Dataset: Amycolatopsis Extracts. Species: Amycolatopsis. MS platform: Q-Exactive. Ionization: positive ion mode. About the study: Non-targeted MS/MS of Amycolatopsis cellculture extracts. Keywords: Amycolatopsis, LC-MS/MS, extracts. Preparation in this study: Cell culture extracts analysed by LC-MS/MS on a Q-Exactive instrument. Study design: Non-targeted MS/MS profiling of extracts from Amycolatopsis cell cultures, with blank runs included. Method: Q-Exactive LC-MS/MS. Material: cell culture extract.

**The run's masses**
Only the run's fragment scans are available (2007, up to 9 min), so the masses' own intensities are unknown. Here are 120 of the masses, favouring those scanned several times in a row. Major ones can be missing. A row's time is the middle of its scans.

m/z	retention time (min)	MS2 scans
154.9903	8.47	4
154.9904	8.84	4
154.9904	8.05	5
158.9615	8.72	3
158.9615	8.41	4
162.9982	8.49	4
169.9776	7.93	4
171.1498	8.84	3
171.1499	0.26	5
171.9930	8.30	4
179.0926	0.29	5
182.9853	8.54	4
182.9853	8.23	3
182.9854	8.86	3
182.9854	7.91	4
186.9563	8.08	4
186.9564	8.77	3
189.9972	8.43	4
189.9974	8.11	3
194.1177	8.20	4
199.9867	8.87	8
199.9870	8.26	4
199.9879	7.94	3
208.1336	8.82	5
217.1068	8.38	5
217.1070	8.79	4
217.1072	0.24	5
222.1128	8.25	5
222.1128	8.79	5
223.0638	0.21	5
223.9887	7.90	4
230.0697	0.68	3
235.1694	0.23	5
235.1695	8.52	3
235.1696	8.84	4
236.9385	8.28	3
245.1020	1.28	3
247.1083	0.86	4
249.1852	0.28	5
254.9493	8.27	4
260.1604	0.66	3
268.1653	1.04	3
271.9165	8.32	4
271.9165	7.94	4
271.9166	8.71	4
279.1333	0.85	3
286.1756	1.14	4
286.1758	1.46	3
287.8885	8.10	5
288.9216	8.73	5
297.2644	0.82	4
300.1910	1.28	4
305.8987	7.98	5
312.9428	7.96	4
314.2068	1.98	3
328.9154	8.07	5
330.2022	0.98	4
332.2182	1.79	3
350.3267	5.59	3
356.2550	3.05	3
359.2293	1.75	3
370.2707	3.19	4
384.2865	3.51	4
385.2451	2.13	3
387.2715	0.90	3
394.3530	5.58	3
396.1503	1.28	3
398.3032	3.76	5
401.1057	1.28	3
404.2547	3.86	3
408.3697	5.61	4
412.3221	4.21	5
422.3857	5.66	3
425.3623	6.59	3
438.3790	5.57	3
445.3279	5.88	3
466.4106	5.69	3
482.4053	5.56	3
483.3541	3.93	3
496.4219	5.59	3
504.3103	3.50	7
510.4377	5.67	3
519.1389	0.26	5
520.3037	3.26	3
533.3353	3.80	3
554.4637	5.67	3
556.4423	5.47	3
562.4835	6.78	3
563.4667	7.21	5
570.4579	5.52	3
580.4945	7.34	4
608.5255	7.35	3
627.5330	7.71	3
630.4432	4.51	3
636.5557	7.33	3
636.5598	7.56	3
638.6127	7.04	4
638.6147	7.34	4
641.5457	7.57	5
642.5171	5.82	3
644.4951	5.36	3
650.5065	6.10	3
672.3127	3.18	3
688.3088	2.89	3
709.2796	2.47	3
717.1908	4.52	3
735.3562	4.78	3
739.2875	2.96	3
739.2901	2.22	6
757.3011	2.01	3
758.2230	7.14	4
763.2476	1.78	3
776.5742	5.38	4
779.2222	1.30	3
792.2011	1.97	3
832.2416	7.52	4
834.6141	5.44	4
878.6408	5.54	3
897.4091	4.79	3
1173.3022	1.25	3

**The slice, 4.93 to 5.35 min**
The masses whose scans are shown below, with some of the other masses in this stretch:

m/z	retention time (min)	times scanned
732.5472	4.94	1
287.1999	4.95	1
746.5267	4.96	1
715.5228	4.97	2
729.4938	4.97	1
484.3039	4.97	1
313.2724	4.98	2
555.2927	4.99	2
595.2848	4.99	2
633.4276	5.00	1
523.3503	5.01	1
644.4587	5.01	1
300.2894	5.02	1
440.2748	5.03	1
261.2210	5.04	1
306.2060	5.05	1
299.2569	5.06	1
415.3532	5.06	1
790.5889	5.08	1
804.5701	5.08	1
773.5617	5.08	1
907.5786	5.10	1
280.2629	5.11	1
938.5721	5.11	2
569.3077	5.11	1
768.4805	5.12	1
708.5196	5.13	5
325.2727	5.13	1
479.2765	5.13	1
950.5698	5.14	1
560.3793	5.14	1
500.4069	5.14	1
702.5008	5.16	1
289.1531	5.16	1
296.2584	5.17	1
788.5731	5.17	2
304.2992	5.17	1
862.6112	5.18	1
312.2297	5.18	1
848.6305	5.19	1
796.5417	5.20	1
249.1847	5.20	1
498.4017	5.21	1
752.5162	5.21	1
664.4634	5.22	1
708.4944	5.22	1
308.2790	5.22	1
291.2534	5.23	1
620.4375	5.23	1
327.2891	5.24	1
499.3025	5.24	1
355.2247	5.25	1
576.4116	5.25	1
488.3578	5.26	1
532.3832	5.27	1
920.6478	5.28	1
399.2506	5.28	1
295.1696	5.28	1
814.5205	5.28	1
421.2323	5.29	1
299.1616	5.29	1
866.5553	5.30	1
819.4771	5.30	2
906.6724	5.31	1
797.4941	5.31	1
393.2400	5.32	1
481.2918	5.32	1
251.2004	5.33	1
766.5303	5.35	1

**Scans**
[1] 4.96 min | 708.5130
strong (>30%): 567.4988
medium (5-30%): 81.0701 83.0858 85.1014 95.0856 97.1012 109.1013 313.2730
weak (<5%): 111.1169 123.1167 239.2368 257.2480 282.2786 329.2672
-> Composition C37H75NO9P+; not identified further. Likely class: Glycerophospholipids.

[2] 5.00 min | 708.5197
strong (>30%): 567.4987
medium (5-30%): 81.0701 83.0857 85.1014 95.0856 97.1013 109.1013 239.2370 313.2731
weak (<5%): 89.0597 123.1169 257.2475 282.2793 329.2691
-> Composition C37H75NO9P+; not identified further.

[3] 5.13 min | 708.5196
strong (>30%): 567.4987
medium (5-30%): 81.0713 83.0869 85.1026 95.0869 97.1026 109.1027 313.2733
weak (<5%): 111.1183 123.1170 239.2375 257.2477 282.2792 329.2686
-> Composition C37H75NO9P+; not identified further.

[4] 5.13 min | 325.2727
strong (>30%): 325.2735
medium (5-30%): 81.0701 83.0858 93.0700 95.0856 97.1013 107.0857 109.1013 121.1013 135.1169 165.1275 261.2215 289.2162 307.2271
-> Tentative composition C20H37O3+.

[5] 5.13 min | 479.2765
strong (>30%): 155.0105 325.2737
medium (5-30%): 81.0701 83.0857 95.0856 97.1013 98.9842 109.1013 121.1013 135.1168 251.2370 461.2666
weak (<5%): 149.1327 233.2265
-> Composition C23H44O8P+; not identified further.

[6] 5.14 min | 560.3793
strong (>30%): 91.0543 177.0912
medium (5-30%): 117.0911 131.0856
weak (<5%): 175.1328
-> Fragments with one fitting formula: 131.0856 C10H11+, 91.0543 C7H7+. Formula candidates: C29H54NO9+, score 0.67. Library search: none.

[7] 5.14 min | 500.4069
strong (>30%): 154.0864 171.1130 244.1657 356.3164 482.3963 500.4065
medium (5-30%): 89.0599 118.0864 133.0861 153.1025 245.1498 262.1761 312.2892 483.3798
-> Ion C27H54N3O5+; neutral C27H53N3O5, RDBE 3; structure open.

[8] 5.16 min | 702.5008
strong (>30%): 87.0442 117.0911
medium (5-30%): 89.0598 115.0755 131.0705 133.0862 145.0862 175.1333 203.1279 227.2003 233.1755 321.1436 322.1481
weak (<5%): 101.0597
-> Tentative composition C34H72NO13+. This spectrum alone may not be enough to confirm it.

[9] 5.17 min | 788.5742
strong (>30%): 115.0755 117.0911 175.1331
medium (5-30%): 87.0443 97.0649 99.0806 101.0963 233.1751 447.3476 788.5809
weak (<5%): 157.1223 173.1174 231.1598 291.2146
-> Tentative composition C39H82NO14+.
Structure candidates for C39H78O14 [M+NH4]+, most likely first: CC(O)COC(C)COC(C)COC(C)COC(C)COC(C)COC(C)COC(C)COC(C)COC(C)COC(C)COC(C)COCC1CO1 (in silico) 16%; other 84%

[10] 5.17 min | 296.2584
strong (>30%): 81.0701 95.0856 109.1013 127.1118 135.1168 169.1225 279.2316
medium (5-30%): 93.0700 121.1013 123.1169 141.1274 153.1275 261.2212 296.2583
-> Composition C18H34NO2+; not identified further.

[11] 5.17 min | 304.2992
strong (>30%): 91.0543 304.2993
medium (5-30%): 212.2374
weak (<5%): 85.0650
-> Composition C21H38N+; not identified further.

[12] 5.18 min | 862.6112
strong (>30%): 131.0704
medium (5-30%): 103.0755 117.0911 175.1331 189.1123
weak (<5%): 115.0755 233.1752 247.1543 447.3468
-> Tentative composition C42H88NO16+.
Structure candidates for C42H84O16 [M+NH4]+, most likely first: CC(O)COC(C)COC(C)COC(C)COC(C)COC(C)COC(C)COC(C)COC(C)COC(C)COC(C)COC(C)COC(C)COC(C)C(=O)O (in silico) 8%; CC(O)COC(C)COC(C)COC(C)COC(C)COC(C)COC(C)COC(C)COC(C)COC(C)COC(C)COC(C)COC(C)COCCC(=O)O 5%; other 87%

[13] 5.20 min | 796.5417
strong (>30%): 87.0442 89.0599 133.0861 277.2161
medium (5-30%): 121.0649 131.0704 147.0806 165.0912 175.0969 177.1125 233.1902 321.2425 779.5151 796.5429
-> C40H78NO14+; most likely C40H74O14 as [M+NH4]+. No structure assigned.
Structure candidates for C40H74O14 [M+NH4]+, most likely first: Triton X-100.13, CC(C)(C)CC(C)(C)c1ccc(OCCOCCOCCOCCOCCOCCOCCOCCOCCOCCOCCOCCOCCO)cc1 48%; CCCCCCCCc1ccc(OCCOCCOCCOCCOCCOCCOCCOCCOCCOCCOCCOCCOCCO)cc1 15%; other 37%

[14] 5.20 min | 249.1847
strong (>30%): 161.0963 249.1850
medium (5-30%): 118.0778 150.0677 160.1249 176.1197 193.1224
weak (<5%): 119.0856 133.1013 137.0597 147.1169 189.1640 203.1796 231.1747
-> Composition C16H25O2+; not identified further.

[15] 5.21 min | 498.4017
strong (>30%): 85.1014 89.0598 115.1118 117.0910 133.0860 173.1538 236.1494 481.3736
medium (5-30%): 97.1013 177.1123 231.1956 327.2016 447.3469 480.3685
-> Composition C25H56NO8+; not identified further.

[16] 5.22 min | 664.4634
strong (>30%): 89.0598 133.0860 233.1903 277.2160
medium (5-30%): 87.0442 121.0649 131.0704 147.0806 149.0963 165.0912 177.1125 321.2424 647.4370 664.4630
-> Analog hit: Nonoxynol-9 | CCCCCCCCCc1ccc(OCCOCCOCCOCCOCCOCCOCCOCCOCCO)cc1 | [M+NH4]+ | delta +30.0106 | +CH2O. That gives C34H62O11 ([M+NH4]+). Treat the relationship as a lead only.

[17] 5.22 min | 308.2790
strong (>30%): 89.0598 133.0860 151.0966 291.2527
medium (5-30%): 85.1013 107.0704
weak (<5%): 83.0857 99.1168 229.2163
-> Precursor loses NH3 to 291.2527. [M+NH4]+ of C16H34O4; a weak lead is 2-[2-(2-decoxyethoxy)ethoxy]ethanol, CCCCCCCCCCOCCOCCOCCO or something close to it. Likely class: Organooxygen compounds.

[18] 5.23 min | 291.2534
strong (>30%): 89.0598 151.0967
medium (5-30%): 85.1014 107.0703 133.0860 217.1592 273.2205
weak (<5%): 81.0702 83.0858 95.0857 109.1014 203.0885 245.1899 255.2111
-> Appears at about the same time as scan 17, and the two masses fit one molecule, C16H34O4, as [M+NH4]+ there and [M+H]+ here. So this ion is probably C16H35O4+.

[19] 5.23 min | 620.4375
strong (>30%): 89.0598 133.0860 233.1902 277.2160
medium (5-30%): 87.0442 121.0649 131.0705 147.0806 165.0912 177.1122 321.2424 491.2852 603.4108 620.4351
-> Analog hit: Nonoxynol-9 | CCCCCCCCCc1ccc(OCCOCCOCCOCCOCCOCCOCCOCCOCCO)cc1 | [M+NH4]+ | delta -14.0157 | -CH2. Ion C32H62NO10+, neutral C32H58O10. Suggests one CH2 fewer (demethylated form or lower homolog). The formula is firmer than the structure.

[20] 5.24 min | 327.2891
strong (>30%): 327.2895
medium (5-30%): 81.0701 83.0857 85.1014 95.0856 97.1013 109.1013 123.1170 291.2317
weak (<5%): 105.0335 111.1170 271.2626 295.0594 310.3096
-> Composition C20H39O3+; not identified further.

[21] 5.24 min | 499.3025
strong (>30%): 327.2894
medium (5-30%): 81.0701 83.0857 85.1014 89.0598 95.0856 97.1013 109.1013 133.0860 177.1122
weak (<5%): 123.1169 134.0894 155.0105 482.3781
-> Tentative composition C23H48O9P+. This ion alone may not settle the call.

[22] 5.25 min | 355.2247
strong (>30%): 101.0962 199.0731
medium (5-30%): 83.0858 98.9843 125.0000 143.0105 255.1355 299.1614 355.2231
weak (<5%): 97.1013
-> C16H36O6P+; most likely C16H35O6P as [M+H]+. No structure assigned. Likely class: Organic phosphoric acids and derivatives.
Structure candidates for C16H35O6P [M+H]+, most likely first: CCCCOCCOP(=O)(OCCCC)OCCOCCCC (in silico) 22%; other 78%

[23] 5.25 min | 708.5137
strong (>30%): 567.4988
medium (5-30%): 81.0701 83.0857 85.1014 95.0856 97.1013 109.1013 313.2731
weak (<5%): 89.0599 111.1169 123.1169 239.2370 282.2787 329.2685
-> Composition C37H75NO9P+; not identified further.

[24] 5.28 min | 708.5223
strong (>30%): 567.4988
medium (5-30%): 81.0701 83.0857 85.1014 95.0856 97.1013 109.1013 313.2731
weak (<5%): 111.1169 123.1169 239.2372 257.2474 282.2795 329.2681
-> Composition C37H75NO9P+; not identified further.

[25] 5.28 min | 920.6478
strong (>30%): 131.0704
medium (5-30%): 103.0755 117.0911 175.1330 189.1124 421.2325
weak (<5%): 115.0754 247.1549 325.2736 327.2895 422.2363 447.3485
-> Tentative composition C45H94NO17+.
Structure candidates for C45H90O17 [M+NH4]+, most likely first: CC(O)COC(C)COC(C)COC(C)COC(C)COC(C)COC(C)COC(C)COC(C)COC(C)COC(C)COC(C)COC(C)COC(C)COC(C)C(=O)O (in silico) 12%; CC(O)COC(C)COC(C)COC(C)COC(C)COC(C)COC(C)COC(C)COC(C)COC(C)COC(C)COC(C)COC(C)COC(C)COCCC(=O)O 5%; other 83%

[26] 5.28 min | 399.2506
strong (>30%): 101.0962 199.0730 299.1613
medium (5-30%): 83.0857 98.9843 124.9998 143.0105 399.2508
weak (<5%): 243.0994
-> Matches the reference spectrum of Tri(butoxyethyl)phosphate. Formula C18H39O7P, ion [M+H]+, structure C(CC)COCCOP(=O)(OCCOCCCC)OCCOCCCC.

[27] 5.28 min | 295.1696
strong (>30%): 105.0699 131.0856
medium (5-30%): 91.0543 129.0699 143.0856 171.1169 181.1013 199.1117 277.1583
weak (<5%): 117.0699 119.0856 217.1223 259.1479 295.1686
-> Composition C20H23O2+; not identified further.

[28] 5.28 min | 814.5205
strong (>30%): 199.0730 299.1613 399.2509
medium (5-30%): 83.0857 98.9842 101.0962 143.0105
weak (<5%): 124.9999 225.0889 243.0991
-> Elutes with scan 26, and together they fit one molecule, C18H39O7P, as [M+H]+ there and [2M+NH4]+ here. Likely Tri(butoxyethyl)phosphate, CCCCOCCOP(=O)(OCCOCCCC)OCCOCCCC (C18H39O7P, [2M+NH4]+). This ion alone may not settle the call.

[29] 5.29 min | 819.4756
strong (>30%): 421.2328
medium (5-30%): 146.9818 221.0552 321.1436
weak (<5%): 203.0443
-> Elutes with scan 26, and together they fit one molecule, C18H39O7P, as [M+H]+ there and [2M+Na]+ here. The ion is then C36H78NaO14P2+.

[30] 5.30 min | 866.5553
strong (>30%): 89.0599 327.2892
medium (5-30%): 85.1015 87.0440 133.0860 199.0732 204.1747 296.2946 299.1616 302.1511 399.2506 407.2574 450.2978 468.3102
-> Fragments with one fitting formula: 89.0599 C4H9O2+, 87.0440 C4H7O2+, 85.1015 C6H13+. No formula scored well. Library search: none.

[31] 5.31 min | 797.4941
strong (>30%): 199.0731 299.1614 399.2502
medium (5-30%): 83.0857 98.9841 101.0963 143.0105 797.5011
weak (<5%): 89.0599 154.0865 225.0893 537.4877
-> Appears at about the same time as scan 26, and the two masses fit one molecule, C18H39O7P, as [M+H]+ there and [2M+H]+ here. The ion is then C36H79O14P2+.

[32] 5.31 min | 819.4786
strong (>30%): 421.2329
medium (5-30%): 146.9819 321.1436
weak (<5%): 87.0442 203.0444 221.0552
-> Comes out with scan 26, and together they fit one molecule, C18H39O7P, as [M+H]+ there and [2M+Na]+ here. That would make the ion C36H78NaO14P2+.

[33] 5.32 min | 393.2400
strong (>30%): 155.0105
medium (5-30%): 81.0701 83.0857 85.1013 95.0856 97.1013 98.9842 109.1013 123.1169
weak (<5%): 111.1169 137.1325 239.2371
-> Tentative composition C19H38O6P+. Likely class: Glycerophospholipids.
Structure candidates for C19H37O6P [M+H]+, most likely first: CPA(16:0/0:0), CCCCCCCCCCCCCCCC(=O)OCC1COP(=O)(O)O1 44%; other 56%

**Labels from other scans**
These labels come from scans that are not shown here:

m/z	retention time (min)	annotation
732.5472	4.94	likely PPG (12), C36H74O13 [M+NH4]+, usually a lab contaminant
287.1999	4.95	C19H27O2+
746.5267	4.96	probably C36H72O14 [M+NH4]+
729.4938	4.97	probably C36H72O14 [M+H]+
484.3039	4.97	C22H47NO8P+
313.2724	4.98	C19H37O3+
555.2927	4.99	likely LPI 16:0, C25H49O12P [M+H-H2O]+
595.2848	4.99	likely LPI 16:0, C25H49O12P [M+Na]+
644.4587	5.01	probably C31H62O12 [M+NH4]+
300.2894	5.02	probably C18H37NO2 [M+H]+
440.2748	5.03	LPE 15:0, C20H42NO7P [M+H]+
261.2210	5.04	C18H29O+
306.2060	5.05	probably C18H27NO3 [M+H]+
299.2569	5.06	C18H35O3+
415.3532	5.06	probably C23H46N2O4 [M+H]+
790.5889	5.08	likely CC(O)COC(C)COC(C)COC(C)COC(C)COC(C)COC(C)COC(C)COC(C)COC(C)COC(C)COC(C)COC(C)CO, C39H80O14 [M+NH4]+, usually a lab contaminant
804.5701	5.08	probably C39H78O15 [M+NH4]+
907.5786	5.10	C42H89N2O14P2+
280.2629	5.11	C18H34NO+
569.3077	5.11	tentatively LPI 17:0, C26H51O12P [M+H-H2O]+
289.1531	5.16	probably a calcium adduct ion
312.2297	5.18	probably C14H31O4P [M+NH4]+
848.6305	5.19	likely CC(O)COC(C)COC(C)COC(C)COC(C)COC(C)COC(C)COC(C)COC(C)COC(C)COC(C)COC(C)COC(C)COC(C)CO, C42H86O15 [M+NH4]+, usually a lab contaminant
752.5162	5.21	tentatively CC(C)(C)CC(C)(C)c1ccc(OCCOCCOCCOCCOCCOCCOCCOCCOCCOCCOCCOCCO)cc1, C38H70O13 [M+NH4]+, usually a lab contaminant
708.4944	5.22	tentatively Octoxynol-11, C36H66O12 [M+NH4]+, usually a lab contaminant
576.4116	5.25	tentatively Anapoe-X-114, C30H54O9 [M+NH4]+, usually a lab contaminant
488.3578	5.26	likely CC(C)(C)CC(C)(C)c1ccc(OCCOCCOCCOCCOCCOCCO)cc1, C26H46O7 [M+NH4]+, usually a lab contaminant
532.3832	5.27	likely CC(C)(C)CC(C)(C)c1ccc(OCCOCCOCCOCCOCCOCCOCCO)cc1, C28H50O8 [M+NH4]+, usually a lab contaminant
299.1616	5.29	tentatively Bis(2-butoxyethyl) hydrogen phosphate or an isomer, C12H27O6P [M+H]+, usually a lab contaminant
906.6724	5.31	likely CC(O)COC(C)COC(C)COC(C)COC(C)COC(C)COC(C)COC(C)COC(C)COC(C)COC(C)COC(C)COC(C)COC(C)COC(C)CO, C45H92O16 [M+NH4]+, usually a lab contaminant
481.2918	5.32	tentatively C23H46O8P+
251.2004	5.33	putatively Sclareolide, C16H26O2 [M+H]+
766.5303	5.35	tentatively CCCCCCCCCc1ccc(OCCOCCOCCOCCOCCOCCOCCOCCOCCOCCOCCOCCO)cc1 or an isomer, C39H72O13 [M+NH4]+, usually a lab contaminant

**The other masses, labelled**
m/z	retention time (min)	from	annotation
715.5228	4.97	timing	probably [M+H]+ of the molecule that gives 732.5472 (likely PPG (12)), usually a lab contaminant
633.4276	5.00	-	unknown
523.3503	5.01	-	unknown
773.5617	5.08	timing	probably [M+H]+ of the molecule that gives 790.5889 (C39H80O14), usually a lab contaminant
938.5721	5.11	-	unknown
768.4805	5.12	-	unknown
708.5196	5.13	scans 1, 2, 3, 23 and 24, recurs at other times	C37H75NO9P+ (perhaps background, or a peak's tail)
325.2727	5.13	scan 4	tentatively C20H37O3+
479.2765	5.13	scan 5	C23H44O8P+
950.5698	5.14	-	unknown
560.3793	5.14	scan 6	unknown
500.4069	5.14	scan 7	C27H54N3O5+
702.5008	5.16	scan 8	tentatively C34H72NO13+
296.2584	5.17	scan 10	C18H34NO2+
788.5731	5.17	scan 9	tentatively C39H82NO14+
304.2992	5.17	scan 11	C21H38N+
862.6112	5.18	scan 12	tentatively C42H88NO16+
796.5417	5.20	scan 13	probably C40H74O14 [M+NH4]+, in a PEG-type series, so probably a contaminant
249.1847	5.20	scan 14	C16H25O2+
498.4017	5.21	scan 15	C25H56NO8+
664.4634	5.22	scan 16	probably C34H62O11 [M+NH4]+, in a PEG-type series, so probably a contaminant
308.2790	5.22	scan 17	tentatively 2-[2-(2-decoxyethoxy)ethoxy]ethanol or an isomer, C16H34O4 [M+NH4]+, usually a lab contaminant
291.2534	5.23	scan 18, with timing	probably [M+H]+ of the molecule that gives 308.2790 (tentatively 2-[2-(2-decoxyethoxy)ethoxy]ethanol or an isomer), usually a lab contaminant
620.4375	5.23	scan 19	probably C32H58O10 [M+NH4]+, in a PEG-type series, so probably a contaminant
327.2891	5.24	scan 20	C20H39O3+
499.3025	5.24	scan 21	tentatively C23H48O9P+
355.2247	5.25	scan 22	probably C16H35O6P [M+H]+
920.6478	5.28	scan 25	tentatively C45H94NO17+
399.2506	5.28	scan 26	putatively Tri(butoxyethyl)phosphate, C18H39O7P [M+H]+, usually a lab contaminant
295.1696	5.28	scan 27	C20H23O2+
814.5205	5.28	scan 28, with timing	probably [2M+NH4]+ of the molecule that gives 399.2506 (putatively Tri(butoxyethyl)phosphate), usually a lab contaminant
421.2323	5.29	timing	probably [M+Na]+ of the molecule that gives 399.2506 (putatively Tri(butoxyethyl)phosphate), usually a lab contaminant
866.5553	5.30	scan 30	unknown
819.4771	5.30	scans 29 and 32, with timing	probably [2M+Na]+ of the molecule that gives 399.2506 (putatively Tri(butoxyethyl)phosphate), usually a lab contaminant
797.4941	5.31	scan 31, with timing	probably [2M+H]+ of the molecule that gives 399.2506 (putatively Tri(butoxyethyl)phosphate), usually a lab contaminant
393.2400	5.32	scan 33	tentatively C19H38O6P+

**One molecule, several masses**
- At 4.94 min, 2 masses probably come from one molecule, likely PPG (12) (C36H74O13), usually a lab contaminant: 732.5472 [M+NH4]+ and 715.5228 [M+H]+.
- At 5.08 min, 2 masses probably come from one molecule, likely CC(O)COC(C)COC(C)COC(C)COC(C)COC(C)COC(C)COC(C)COC(C)COC(C)COC(C)COC(C)COC(C)CO (C39H80O14), usually a lab contaminant: 790.5889 [M+NH4]+ and 773.5617 [M+H]+.
- At 5.22 min, 2 masses probably come from one molecule, tentatively 2-[2-(2-decoxyethoxy)ethoxy]ethanol or an isomer (C16H34O4), usually a lab contaminant: 308.2790 [M+NH4]+ and 291.2534 [M+H]+.
- At 5.28 min, 5 masses probably come from one molecule, putatively Tri(butoxyethyl)phosphate (C18H39O7P), usually a lab contaminant: 399.2506 [M+H]+, 421.2323 [M+Na]+, 797.4941 [2M+H]+, 819.4771 [2M+Na]+ and 814.5205 [2M+NH4]+.